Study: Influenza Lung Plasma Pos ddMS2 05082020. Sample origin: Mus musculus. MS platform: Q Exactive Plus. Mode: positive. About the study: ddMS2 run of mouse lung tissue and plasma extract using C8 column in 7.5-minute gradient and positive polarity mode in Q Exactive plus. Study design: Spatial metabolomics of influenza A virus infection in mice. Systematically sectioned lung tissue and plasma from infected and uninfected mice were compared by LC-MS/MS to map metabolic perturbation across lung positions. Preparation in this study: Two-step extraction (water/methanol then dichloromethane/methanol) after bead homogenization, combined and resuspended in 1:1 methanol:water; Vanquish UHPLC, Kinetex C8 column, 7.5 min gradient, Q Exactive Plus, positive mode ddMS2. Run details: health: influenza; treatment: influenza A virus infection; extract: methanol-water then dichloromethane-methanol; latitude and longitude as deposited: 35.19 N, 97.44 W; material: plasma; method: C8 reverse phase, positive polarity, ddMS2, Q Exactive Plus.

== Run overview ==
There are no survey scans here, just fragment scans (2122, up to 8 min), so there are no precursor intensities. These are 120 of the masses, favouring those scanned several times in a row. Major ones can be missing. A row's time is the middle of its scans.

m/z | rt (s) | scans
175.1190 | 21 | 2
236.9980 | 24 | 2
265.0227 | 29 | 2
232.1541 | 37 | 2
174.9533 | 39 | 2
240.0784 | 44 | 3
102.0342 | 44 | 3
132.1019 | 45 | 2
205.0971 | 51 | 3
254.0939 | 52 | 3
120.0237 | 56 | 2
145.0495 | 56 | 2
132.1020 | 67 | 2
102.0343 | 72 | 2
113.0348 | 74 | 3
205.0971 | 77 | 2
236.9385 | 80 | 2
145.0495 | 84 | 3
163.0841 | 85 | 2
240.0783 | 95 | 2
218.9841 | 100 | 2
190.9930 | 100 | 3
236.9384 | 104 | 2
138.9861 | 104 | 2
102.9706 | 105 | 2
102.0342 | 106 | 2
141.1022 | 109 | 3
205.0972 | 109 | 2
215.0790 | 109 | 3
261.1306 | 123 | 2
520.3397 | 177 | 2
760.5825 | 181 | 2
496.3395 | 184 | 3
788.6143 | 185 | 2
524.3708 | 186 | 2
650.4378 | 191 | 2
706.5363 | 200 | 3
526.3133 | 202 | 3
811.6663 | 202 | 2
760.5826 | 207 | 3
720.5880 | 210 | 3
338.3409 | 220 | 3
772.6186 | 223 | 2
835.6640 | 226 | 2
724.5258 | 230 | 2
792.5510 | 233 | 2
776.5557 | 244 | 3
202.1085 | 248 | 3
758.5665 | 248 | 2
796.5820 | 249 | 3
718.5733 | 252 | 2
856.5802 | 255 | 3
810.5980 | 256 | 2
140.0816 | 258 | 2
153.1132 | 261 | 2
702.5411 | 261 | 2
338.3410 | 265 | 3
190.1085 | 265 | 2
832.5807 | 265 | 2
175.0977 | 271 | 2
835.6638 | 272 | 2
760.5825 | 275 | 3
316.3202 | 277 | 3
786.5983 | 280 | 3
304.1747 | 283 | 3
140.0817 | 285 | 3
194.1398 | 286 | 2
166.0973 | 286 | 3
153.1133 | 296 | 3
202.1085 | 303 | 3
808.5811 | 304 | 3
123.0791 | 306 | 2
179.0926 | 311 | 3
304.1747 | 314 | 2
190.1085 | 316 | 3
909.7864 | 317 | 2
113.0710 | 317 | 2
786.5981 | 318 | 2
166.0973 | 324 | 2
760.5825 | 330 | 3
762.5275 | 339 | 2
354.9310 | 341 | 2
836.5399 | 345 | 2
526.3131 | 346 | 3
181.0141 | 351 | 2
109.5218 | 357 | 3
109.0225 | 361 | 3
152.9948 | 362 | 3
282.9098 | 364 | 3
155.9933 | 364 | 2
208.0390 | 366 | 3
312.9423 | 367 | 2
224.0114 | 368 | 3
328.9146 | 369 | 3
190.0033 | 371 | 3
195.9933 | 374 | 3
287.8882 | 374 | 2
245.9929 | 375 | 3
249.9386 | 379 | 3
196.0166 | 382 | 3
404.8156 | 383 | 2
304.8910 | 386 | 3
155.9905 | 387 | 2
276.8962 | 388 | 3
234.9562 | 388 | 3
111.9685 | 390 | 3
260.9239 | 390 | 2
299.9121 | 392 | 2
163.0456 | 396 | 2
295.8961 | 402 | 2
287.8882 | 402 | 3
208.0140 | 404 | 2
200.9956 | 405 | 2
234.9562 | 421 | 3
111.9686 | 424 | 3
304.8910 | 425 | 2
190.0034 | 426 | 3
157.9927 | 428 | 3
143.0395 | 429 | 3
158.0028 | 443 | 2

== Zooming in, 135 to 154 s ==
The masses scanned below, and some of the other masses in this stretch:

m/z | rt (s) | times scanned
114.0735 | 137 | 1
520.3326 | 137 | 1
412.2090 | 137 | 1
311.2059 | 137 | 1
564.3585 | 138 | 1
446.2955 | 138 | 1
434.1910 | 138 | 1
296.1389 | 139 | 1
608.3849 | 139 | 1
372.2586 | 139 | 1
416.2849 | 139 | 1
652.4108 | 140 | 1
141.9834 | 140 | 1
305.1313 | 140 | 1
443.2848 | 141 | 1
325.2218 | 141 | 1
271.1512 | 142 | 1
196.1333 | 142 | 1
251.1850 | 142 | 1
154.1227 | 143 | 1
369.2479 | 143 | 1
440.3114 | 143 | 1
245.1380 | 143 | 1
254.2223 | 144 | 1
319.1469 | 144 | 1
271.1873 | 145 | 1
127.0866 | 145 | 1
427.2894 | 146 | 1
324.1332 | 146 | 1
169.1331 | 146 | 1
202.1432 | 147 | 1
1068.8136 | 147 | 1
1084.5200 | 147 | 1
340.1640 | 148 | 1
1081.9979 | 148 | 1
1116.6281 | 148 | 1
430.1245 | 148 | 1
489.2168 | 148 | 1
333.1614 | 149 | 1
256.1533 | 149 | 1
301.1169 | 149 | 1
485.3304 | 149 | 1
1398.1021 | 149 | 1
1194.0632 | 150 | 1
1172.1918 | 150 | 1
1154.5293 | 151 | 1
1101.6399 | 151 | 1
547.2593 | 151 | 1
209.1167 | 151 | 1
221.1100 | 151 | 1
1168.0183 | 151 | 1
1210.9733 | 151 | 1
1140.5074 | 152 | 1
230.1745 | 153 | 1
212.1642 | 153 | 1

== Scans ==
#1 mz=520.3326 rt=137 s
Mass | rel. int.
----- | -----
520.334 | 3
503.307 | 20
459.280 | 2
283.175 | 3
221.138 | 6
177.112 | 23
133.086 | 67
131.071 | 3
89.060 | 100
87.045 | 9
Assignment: [M+NH4]+, C22H46O12, OCCOCCOCCOCCOCCOCCOCCOCCOCCOCCOCCO, undecaethylene glycol [level 2]. (Organooxygen compounds).
Peak formulas, by exact mass: 87.045 C4H7O2+; 89.060 C4H9O2+; 131.071 C6H11O3+; 133.086 C6H13O3+; 177.112 C8H17O4+; 221.138 C10H21O5+; 503.307 C22H47O12+ loss of NH3; 520.334 C22H50NO12+ precursor

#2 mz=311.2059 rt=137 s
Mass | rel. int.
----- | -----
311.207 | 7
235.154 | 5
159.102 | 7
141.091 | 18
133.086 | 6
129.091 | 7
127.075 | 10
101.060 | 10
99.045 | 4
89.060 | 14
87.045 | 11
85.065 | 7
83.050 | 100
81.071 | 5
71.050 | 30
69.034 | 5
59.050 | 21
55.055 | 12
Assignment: Tentative composition C14H31O7+.
Chance of each structure for C14H30O7 [M+H]+: CC(O)COCC(CO)(COCC(C)O)COCC(C)O, p=0.29; none of these, p=0.71
Peak formulas, by exact mass: 55.055 C4H7+; 59.050 C3H7O+; 69.034 C4H5O+; 71.050 C4H7O+; 81.071 C6H9+; 83.050 C5H7O+; 85.065 C5H9O+; 87.045 C4H7O2+; 89.060 C4H9O2+; 99.045 C5H7O2+; 101.060 C5H9O2+; 127.075 C7H11O2+; 129.091 C7H13O2+; 133.086 C6H13O3+ loss of C8H18O4; 141.091 C8H13O2+; 159.102 C8H15O3+; 235.154 C11H23O5+ loss of C3H8O2; 311.207 C14H31O7+ precursor

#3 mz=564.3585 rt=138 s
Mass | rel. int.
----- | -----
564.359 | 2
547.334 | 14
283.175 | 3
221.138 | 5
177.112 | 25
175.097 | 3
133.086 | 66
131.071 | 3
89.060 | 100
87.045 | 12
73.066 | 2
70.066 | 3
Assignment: [M+NH4]+, C24H50O13, O(CCOCCOCCOCCO)CCOCCOCCOCCOCCOCCOCCOCCO, dodecaethylene glycol [level 2].
Peak formulas, by exact mass: 73.066 C4H9O+; 87.045 C4H7O2+; 89.060 C4H9O2+; 131.071 C6H11O3+; 133.086 C6H13O3+; 175.097 C8H15O4+; 177.112 C8H17O4+; 221.138 C10H21O5+; 547.334 C24H51O13+ loss of NH3; 564.359 C24H54NO13+ precursor

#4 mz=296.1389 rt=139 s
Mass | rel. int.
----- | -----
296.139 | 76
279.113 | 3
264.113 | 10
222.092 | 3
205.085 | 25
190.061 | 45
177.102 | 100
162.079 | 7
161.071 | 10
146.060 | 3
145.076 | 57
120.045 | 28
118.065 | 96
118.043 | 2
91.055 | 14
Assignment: Tentative composition C17H18N3O2+. This ion alone may not settle the call.
Peak formulas, by exact mass: 91.055 C7H7+; 118.065 C8H8N+ loss of C9H10N2O2; 120.045 C7H6NO+ loss of C10H12N2O; 145.076 C9H9N2+ loss of C8H9NO2; 161.071 C9H9N2O+ loss of C8H9NO; 177.102 C10H13N2O+ loss of C7H5NO; 190.061 C9H8N3O2+ loss of C8H10; 205.085 C10H11N3O2+•; 264.113 C16H14N3O+ loss of CH4O; 296.139 C17H18N3O2+ precursor

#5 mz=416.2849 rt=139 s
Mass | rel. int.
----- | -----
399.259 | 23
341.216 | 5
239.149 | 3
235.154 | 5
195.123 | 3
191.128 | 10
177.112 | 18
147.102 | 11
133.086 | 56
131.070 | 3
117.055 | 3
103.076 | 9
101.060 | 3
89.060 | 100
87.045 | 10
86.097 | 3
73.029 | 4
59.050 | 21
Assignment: Likely formula C18H38O9 ([M+NH4]+, ion C18H42NO9+). Class: Organooxygen compounds.
Chance of each structure for C18H38O9 [M+NH4]+: CC(O)COC(C)COCCOCCOCCOCCOCCOCCO (in silico), p=0.13; COCCOCCOCCOCCOCCOCCOCCOCCCO, p=0.05; COCCOCCOCCOCCOCCOCCOCCOCCOC, p=0.05; CC(CO)OCC(C)OCCOCCOCCOCCOCCOCCO (in silico), p=0.03; none of these, p=0.74
Peak formulas, by exact mass: 59.050 C3H7O+; 73.029 C3H5O2+; 87.045 C4H7O2+; 89.060 C4H9O2+; 103.076 C5H11O2+; 133.086 C6H13O3+; 147.102 C7H15O3+; 177.112 C8H17O4+; 191.128 C9H19O4+; 399.259 C18H39O9+ loss of NH3

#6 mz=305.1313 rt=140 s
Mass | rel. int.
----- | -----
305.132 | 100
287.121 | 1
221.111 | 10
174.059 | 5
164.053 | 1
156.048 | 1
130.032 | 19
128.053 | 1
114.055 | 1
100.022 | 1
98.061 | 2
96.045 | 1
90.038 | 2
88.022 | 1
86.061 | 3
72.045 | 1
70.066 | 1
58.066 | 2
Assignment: Likely formula C16H20N2O2S ([M+H]+, ion C16H21N2O2S+).
Peak formulas, by exact mass: 58.066 C3H8N+; 86.061 C4H8NO+; 88.022 C3H6NS+; 90.038 C3H8NS+; 96.045 C5H6NO+; 98.061 C5H8NO+; 100.022 C4H6NS+; 114.055 C5H8NO2+ loss of C11H13NS; 128.053 C6H10NS+ loss of C10H11NO2; 130.032 C5H8NOS+ loss of C11H13NO; 156.048 C7H10NOS+ loss of C9H11NO; 174.059 C7H12NO2S+ loss of C9H9N; 221.111 C12H17N2S+ loss of C4H4O2; 305.132 C16H21N2O2S+ precursor

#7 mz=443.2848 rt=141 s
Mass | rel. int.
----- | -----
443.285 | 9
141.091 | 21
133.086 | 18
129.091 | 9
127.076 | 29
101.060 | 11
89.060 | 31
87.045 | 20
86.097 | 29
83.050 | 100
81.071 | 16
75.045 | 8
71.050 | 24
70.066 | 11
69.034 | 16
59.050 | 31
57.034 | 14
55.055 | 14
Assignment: Low-mass fragments fit 89.060 C4H9O2+, 87.045 C4H7O2+, 86.097 C5H12N+, 83.050 C5H7O+, 81.071 C6H9+, 75.045 C3H7O2+, 71.050 C4H7O+, 70.066 C4H8N+, 69.034 C4H5O+, 59.050 C3H7O+, 57.034 C3H5O+, 55.055 C4H7+. Formula: undetermined. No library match.

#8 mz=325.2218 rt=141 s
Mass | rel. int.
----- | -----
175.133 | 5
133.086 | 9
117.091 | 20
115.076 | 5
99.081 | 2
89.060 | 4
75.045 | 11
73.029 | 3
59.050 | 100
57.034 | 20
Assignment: Ranked ion formulas (unconfirmed): C15H33O7+ 0.68; C16H29N4O3+ 0.09. Top candidate: [M+H]+ of C15H32O7. If C15H33O7+: peaks explained: 175.133 C9H19O3+, 133.086 C6H13O3+, 117.091 C6H13O2+, 115.076 C6H11O2+, 75.045 C3H7O2+, 59.050 C3H7O+, 57.034 C3H5O+. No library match.

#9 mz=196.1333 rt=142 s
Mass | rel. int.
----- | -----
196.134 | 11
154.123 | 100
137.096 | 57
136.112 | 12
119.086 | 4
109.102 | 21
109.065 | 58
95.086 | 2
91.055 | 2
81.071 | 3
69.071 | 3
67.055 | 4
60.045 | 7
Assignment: Composition C11H18NO2+; not identified further.
Peak formulas, by exact mass: 60.045 C2H6NO+ loss of C9H12O; 67.055 C5H7+ loss of C6H11NO2; 109.065 C7H9O+ loss of C4H9NO; 109.102 C8H13+ loss of C3H5NO2; 119.086 C9H11+ loss of C2H7NO2; 136.112 C9H14N+ loss of C2H4O2; 137.096 C9H13O+ loss of C2H5NO; 154.123 C9H16NO+ loss of C2H2O; 196.134 C11H18NO2+ precursor

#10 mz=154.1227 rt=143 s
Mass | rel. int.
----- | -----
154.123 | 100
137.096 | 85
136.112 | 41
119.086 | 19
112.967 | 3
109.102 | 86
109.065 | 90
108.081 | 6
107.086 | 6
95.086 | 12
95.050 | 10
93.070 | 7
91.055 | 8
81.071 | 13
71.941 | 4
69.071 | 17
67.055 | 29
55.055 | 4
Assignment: Composition C9H16NO+; not identified further.
Peak formulas, by exact mass: 67.055 C5H7+ loss of C4H9NO; 69.071 C5H9+ loss of C4H7NO; 81.071 C6H9+ loss of C3H7NO; 91.055 C7H7+; 93.070 C7H9+ loss of C2H7NO; 95.050 C6H7O+ loss of C3H9N; 95.086 C7H11+ loss of C2H5NO; 107.086 C8H11+ loss of CH5NO; 108.081 C7H10N+ loss of C2H6O; 109.065 C7H9O+ loss of C2H7N; 109.102 C8H13+ loss of CH3NO; 119.086 C9H11+ loss of H2O + NH3; 136.112 C9H14N+ loss of H2O; 137.096 C9H13O+ loss of NH3; 154.123 C9H16NO+ precursor

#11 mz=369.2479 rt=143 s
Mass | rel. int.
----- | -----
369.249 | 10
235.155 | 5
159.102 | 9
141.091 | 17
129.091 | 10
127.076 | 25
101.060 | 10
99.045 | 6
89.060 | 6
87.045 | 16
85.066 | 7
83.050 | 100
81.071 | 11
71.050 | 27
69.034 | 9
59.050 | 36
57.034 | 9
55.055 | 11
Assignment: Tentative composition C17H37O8+.
Chance of each structure for C17H36O8 [M+H]+: OCCCOCC(COCCCO)(COCCCO)COCCCO, p=0.26; pentaerythritol propoxylate (5/4 PO/OH), CC(O)COCC(COCC(C)O)(COCC(C)O)COCC(C)O, p=0.19; none of these, p=0.55
Peak formulas, by exact mass: 55.055 C4H7+; 57.034 C3H5O+; 59.050 C3H7O+; 69.034 C4H5O+; 71.050 C4H7O+; 81.071 C6H9+; 83.050 C5H7O+; 85.066 C5H9O+; 87.045 C4H7O2+; 89.060 C4H9O2+; 99.045 C5H7O2+; 101.060 C5H9O2+; 127.076 C7H11O2+; 129.091 C7H13O2+; 141.091 C8H13O2+; 159.102 C8H15O3+; 235.155 C11H23O5+ loss of C6H14O3; 369.249 C17H37O8+ precursor

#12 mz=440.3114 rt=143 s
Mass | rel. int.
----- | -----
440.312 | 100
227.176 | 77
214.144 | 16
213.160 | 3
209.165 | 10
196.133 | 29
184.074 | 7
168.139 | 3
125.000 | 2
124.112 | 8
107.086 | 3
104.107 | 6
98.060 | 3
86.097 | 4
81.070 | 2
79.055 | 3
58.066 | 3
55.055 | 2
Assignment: Ranked ion formulas (unconfirmed): C23H42N3O5+ 0.61. Top candidate: [M+H]+ of C23H41N3O5. If C23H42N3O5+: fragments: 227.176 C12H23N2O2+, 214.144 C11H20NO3+, 209.165 C12H21N2O+, 196.133 C11H18NO2+, 168.139 C10H18NO+, 124.112 C8H14N+, 104.107 C5H14NO+, 86.097 C5H12N+. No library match.

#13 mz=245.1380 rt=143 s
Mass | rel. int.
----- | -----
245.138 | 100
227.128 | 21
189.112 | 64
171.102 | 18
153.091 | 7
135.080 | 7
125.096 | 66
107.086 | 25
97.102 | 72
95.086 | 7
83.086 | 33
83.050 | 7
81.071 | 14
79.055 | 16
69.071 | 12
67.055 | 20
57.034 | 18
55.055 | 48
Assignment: Composition C12H21O5+; not identified further.
Peak formulas, by exact mass: 55.055 C4H7+ loss of C8H14O5; 57.034 C3H5O+ loss of C9H16O4; 67.055 C5H7+ loss of C7H14O5; 69.071 C5H9+ loss of C7H12O5; 79.055 C6H7+ loss of C6H14O5; 81.071 C6H9+ loss of C6H12O5; 83.050 C5H7O+ loss of C7H14O4; 83.086 C6H11+ loss of C6H10O5; 95.086 C7H11+ loss of C5H10O5; 97.102 C7H13+ loss of C5H8O5; 107.086 C8H11+ loss of C4H10O5; 125.096 C8H13O+ loss of C4H8O4; 135.080 C9H11O+; 153.091 C9H13O2+ loss of C3H8O3; 171.102 C9H15O3+ loss of C3H6O2; 189.112 C9H17O4+ loss of C3H4O; 227.128 C12H19O4+ loss of H2O; 245.138 C12H21O5+ precursor

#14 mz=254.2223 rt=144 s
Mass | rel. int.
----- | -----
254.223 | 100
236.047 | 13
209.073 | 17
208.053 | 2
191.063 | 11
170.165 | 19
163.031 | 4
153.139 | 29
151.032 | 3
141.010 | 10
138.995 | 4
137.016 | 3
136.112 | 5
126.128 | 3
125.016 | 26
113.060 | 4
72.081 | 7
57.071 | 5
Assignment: Low-mass fragments fit 170.165 C9H20N3+, 153.139 C9H17N2+, 136.112 C9H14N+, 126.128 C8H16N+, 72.081 C4H10N+, 57.071 C4H9+. Formula: undetermined. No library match.

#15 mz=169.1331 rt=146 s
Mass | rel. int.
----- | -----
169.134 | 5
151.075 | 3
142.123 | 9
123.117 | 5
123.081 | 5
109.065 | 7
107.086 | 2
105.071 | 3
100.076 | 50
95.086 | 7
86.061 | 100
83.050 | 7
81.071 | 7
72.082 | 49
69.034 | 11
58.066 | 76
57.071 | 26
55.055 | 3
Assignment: Tentative composition C9H17N2O+. This ion alone may not settle the call.
Peak formulas, by exact mass: 57.071 C4H9+ loss of C5H8N2O; 58.066 C3H8N+ loss of C6H9NO; 69.034 C4H5O+ loss of C5H12N2; 72.082 C4H10N+ loss of C5H7NO; 81.071 C6H9+ loss of C3H8N2O; 83.050 C5H7O+ loss of C4H10N2; 86.061 C4H8NO+ loss of C5H9N; 95.086 C7H11+ loss of C2H6N2O; 100.076 C5H10NO+ loss of C4H7N; 109.065 C7H9O+ loss of C2H8N2; 123.081 C8H11O+ loss of CH6N2; 142.123 C8H16NO+ loss of HCN; 169.134 C9H17N2O+ precursor

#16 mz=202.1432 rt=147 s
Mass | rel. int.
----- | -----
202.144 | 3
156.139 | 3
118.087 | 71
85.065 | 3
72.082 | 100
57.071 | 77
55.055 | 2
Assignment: Likely formula C10H19NO3 ([M+H]+, ion C10H20NO3+).
Chance of each structure for C10H19NO3 [M+H]+: 3-methyl-2-(2-methylbutanoylamino)butanoic acid, CCC(C)C(=O)NC(C(=O)O)C(C)C (in silico), p=0.07; CC(C)CC(=O)NC(C(=O)O)C(C)C, p=0.04; none of these, p=0.89
Peak formulas, by exact mass: 57.071 C4H9+ loss of C6H11NO3; 72.082 C4H10N+ loss of C6H10O3; 118.087 C5H12NO2+ loss of C5H8O; 202.144 C10H20NO3+ precursor

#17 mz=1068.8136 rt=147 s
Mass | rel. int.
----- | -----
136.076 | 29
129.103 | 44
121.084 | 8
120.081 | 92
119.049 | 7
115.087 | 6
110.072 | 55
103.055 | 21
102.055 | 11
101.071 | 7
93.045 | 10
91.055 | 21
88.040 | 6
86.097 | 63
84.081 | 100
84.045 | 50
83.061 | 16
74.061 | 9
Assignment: Low-mass fragments fit 120.081 C8H10N+, 115.087 C5H11N2O+, 110.072 C5H8N3+, 103.055 C8H7+, 102.055 C4H8NO2+, 101.071 C4H9N2O+, 93.045 C5H5N2+, 91.055 C7H7+, 88.040 C3H6NO2+, 86.097 C5H12N+, 84.081 C5H10N+, 84.045 C4H6NO+, 83.061 C4H7N2+, 74.061 C3H8NO+. Formula: undetermined. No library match.

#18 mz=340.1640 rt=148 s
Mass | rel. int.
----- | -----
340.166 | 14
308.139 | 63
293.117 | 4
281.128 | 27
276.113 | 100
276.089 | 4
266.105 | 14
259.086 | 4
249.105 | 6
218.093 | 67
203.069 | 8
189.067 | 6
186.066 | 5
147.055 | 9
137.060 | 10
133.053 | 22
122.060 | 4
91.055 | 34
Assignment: Tentative composition C19H22N3O3+.
Peak formulas, by exact mass: 91.055 C7H7+; 133.053 C8H7NO+•; 137.060 C8H9O2+; 147.055 C8H7N2O+ loss of C11H15NO2; 186.066 C10H8N3O+ loss of C9H14O2; 189.067 C10H9N2O2+ loss of C9H13NO; 218.093 C11H12N3O2+ loss of C8H10O; 266.105 C16H14N2O2+•; 276.113 C17H14N3O+; 281.128 C17H17N2O2+ loss of C2H5NO; 308.139 C18H18N3O2+ loss of CH4O; 340.166 C19H22N3O3+ precursor

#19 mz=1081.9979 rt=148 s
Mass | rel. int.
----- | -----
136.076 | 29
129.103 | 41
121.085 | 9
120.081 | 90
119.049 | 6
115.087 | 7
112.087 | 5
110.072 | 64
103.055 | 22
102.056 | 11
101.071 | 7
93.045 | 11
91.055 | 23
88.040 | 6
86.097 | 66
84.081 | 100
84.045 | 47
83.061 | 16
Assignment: Low-mass fragments fit 120.081 C8H10N+, 115.087 C5H11N2O+, 110.072 C5H8N3+, 103.055 C8H7+, 102.056 C4H8NO2+, 101.071 C4H9N2O+, 93.045 C5H5N2+, 91.055 C7H7+, 88.040 C3H6NO2+, 86.097 C5H12N+, 84.081 C5H10N+, 84.045 C4H6NO+, 83.061 C4H7N2+. Formula: undetermined. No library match.

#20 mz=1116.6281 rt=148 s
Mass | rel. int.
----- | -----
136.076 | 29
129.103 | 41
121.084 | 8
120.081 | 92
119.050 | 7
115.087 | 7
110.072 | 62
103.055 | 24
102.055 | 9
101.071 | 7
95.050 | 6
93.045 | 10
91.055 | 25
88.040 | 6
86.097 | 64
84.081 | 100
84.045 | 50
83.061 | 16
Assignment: Low-mass fragments fit 120.081 C8H10N+, 115.087 C5H11N2O+, 110.072 C5H8N3+, 103.055 C8H7+, 102.055 C4H8NO2+, 101.071 C4H9N2O+, 95.050 C6H7O+, 93.045 C5H5N2+, 91.055 C7H7+, 88.040 C3H6NO2+, 86.097 C5H12N+, 84.081 C5H10N+, 84.045 C4H6NO+, 83.061 C4H7N2+. Formula: undetermined. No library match.

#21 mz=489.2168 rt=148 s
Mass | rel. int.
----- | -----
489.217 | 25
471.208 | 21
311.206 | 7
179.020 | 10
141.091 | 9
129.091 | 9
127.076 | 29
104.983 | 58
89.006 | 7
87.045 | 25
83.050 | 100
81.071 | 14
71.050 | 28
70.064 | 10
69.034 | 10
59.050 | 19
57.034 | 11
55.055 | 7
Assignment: Precursor loses H2O to 471.208. Low-mass fragments fit 87.045 C4H7O2+, 83.050 C5H7O+, 81.071 C6H9+, 71.050 C4H7O+, 69.034 C4H5O+, 59.050 C3H7O+, 57.034 C3H5O+, 55.055 C4H7+. Ranked ion formulas (unconfirmed): C27H34N2NaO3S+ 0.09. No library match.

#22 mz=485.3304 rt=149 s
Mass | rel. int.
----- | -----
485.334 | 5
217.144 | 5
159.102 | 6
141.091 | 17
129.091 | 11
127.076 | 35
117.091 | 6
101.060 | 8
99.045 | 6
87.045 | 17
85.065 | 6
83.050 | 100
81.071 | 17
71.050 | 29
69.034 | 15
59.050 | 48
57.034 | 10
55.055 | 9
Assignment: Low-mass fragments fit 101.060 C5H9O2+, 99.045 C5H7O2+, 87.045 C4H7O2+, 85.065 C5H9O+, 83.050 C5H7O+, 81.071 C6H9+, 71.050 C4H7O+, 69.034 C4H5O+, 59.050 C3H7O+, 57.034 C3H5O+, 55.055 C4H7+. Ranked ion formulas (unconfirmed): C23H49O10+ 0.37; C27H49O5S+ 0.09. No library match.

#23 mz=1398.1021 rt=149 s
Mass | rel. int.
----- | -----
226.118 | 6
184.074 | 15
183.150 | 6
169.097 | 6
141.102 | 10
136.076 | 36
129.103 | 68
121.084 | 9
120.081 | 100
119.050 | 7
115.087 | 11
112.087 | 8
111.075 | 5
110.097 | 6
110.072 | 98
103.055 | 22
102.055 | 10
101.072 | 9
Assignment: Low-mass fragments fit 120.081 C8H10N+, 115.087 C5H11N2O+, 112.087 C5H10N3+, 110.097 C7H12N+, 110.072 C5H8N3+, 103.055 C8H7+, 102.055 C4H8NO2+, 101.072 C4H9N2O+. Formula: undetermined. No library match.

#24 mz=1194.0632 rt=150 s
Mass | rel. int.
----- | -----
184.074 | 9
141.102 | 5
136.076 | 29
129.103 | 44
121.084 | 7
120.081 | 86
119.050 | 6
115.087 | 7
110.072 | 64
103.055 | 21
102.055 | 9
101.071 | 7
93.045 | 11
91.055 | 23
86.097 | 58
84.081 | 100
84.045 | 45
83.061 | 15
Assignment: Low-mass fragments fit 120.081 C8H10N+, 115.087 C5H11N2O+, 110.072 C5H8N3+, 103.055 C8H7+, 102.055 C4H8NO2+, 101.071 C4H9N2O+, 93.045 C5H5N2+, 91.055 C7H7+, 86.097 C5H12N+, 84.081 C5H10N+, 84.045 C4H6NO+, 83.061 C4H7N2+. Formula: undetermined. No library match.

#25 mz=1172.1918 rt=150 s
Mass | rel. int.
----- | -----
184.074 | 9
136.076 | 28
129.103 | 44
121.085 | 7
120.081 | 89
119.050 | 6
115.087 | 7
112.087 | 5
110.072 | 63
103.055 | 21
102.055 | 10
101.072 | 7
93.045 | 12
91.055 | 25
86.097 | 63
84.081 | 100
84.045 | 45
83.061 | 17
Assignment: Low-mass fragments fit 120.081 C8H10N+, 115.087 C5H11N2O+, 112.087 C5H10N3+, 110.072 C5H8N3+, 103.055 C8H7+, 102.055 C4H8NO2+, 101.072 C4H9N2O+, 93.045 C5H5N2+, 91.055 C7H7+, 86.097 C5H12N+, 84.081 C5H10N+, 84.045 C4H6NO+, 83.061 C4H7N2+. Formula: undetermined. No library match.

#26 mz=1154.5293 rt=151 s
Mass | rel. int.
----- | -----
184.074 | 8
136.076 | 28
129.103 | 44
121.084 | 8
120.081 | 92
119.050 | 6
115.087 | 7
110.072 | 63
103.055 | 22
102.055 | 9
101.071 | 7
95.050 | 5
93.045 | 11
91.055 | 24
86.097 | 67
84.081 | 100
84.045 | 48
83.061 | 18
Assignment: Low-mass fragments fit 120.081 C8H10N+, 115.087 C5H11N2O+, 110.072 C5H8N3+, 103.055 C8H7+, 102.055 C4H8NO2+, 101.071 C4H9N2O+, 95.050 C6H7O+, 93.045 C5H5N2+, 91.055 C7H7+, 86.097 C5H12N+, 84.081 C5H10N+, 84.045 C4H6NO+, 83.061 C4H7N2+. Formula: undetermined. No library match.

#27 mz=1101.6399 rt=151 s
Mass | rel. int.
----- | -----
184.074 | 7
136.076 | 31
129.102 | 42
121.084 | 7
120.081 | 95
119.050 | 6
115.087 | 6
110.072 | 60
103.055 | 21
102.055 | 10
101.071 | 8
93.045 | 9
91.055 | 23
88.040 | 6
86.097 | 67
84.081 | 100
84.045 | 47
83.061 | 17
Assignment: Low-mass fragments fit 120.081 C8H10N+, 115.087 C5H11N2O+, 110.072 C5H8N3+, 103.055 C8H7+, 102.055 C4H8NO2+, 101.071 C4H9N2O+, 93.045 C5H5N2+, 91.055 C7H7+, 88.040 C3H6NO2+, 86.097 C5H12N+, 84.081 C5H10N+, 84.045 C4H6NO+, 83.061 C4H7N2+. Formula: undetermined. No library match.

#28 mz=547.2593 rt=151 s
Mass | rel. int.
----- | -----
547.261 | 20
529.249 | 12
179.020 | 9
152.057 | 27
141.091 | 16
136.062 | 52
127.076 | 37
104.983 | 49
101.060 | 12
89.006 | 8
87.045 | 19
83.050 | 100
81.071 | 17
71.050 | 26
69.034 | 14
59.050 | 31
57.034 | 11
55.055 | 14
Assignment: Low-mass fragments fit 87.045 C4H7O2+, 83.050 C5H7O+, 81.071 C6H9+, 71.050 C4H7O+, 69.034 C4H5O+, 59.050 C3H7O+, 57.034 C3H5O+, 55.055 C4H7+. Formula: undetermined. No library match.

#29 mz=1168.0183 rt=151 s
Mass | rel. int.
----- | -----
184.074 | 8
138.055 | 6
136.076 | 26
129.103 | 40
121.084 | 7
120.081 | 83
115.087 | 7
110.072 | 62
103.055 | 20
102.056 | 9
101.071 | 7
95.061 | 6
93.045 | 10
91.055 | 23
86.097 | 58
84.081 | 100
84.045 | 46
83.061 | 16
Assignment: Low-mass fragments fit 120.081 C8H10N+, 115.087 C5H11N2O+, 110.072 C5H8N3+, 103.055 C8H7+, 102.056 C4H8NO2+, 101.071 C4H9N2O+, 95.061 C5H7N2+, 93.045 C5H5N2+, 91.055 C7H7+, 86.097 C5H12N+, 84.081 C5H10N+, 84.045 C4H6NO+, 83.061 C4H7N2+. Formula: undetermined. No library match.

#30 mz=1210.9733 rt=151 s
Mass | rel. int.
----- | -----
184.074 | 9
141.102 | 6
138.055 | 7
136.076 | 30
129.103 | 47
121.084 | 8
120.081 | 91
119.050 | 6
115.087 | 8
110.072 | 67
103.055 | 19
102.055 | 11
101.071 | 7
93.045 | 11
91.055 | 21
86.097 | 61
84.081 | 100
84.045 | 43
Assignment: Low-mass fragments fit 120.081 C8H10N+, 115.087 C5H11N2O+, 110.072 C5H8N3+, 103.055 C8H7+, 102.055 C4H8NO2+, 101.071 C4H9N2O+, 93.045 C5H5N2+, 91.055 C7H7+, 86.097 C5H12N+, 84.081 C5H10N+, 84.045 C4H6NO+. Formula: undetermined. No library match.

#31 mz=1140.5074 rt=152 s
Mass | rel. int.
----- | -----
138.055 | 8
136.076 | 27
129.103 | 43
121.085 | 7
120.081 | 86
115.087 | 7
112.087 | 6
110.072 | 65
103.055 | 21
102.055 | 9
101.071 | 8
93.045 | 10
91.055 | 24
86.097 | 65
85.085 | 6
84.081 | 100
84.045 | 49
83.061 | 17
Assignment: Low-mass fragments fit 120.081 C8H10N+, 115.087 C5H11N2O+, 112.087 C5H10N3+, 110.072 C5H8N3+, 103.055 C8H7+, 102.055 C4H8NO2+, 101.071 C4H9N2O+, 93.045 C5H5N2+, 91.055 C7H7+, 86.097 C5H12N+, 84.081 C5H10N+, 84.045 C4H6NO+, 83.061 C4H7N2+. Formula: undetermined. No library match.

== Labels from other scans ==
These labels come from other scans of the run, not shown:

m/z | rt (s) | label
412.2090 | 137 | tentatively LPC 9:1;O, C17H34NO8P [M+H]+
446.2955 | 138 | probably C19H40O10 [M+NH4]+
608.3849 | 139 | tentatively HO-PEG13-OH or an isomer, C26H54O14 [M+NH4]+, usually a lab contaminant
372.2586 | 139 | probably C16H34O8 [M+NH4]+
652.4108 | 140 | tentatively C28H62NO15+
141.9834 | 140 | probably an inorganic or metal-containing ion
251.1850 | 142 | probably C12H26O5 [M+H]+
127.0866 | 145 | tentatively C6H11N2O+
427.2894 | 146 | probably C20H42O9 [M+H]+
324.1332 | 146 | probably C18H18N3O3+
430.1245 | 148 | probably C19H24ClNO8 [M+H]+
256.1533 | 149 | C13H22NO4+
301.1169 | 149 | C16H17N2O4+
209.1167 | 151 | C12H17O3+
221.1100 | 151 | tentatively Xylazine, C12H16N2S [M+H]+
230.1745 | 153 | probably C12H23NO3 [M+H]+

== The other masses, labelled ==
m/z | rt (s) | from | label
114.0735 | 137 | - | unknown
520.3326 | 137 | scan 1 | putatively undecaethylene glycol, C22H46O12 [M+NH4]+, usually a lab contaminant
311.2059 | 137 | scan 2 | tentatively C14H31O7+
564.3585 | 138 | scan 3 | putatively dodecaethylene glycol, C24H50O13 [M+NH4]+, usually a lab contaminant
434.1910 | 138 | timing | probably [M+Na]+ of the molecule that gives 412.2090 (tentatively LPC 9:1;O)
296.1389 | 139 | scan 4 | tentatively C17H18N3O2+
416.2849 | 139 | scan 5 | probably C18H38O9 [M+NH4]+
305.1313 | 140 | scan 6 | probably C16H20N2O2S [M+H]+
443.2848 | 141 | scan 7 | unknown
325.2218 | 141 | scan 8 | unknown
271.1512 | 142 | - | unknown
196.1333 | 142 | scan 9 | C11H18NO2+
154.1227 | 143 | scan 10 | C9H16NO+
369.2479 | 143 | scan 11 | tentatively C17H37O8+
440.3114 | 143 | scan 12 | unknown
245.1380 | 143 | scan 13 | C12H21O5+
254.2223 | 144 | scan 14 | unknown
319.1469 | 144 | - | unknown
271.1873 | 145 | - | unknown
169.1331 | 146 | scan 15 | tentatively C9H17N2O+
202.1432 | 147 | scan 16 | probably C10H19NO3 [M+H]+
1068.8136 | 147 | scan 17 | unknown
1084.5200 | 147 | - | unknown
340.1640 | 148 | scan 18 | tentatively C19H22N3O3+
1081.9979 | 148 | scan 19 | unknown
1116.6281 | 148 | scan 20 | unknown
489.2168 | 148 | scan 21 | unknown
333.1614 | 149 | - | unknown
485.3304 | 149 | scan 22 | unknown
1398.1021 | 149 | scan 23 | unknown
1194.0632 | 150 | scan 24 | unknown
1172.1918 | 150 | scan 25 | unknown
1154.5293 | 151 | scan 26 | unknown
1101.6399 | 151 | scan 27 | unknown
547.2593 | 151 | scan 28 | unknown
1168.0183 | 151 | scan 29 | unknown
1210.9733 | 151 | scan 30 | unknown
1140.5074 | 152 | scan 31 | unknown
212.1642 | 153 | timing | probably [M+H-H2O]+ of the molecule that gives 230.1745 (C12H23NO3)

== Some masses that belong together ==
- At 137 s, 2 masses probably come from one molecule, tentatively LPC 9:1;O (C17H34NO8P): 412.2090 [M+H]+ and 434.1910 [M+Na]+.
- At 153 s, 2 masses probably come from one molecule, C12H23NO3: 230.1745 [M+H]+ and 212.1642 [M+H-H2O]+.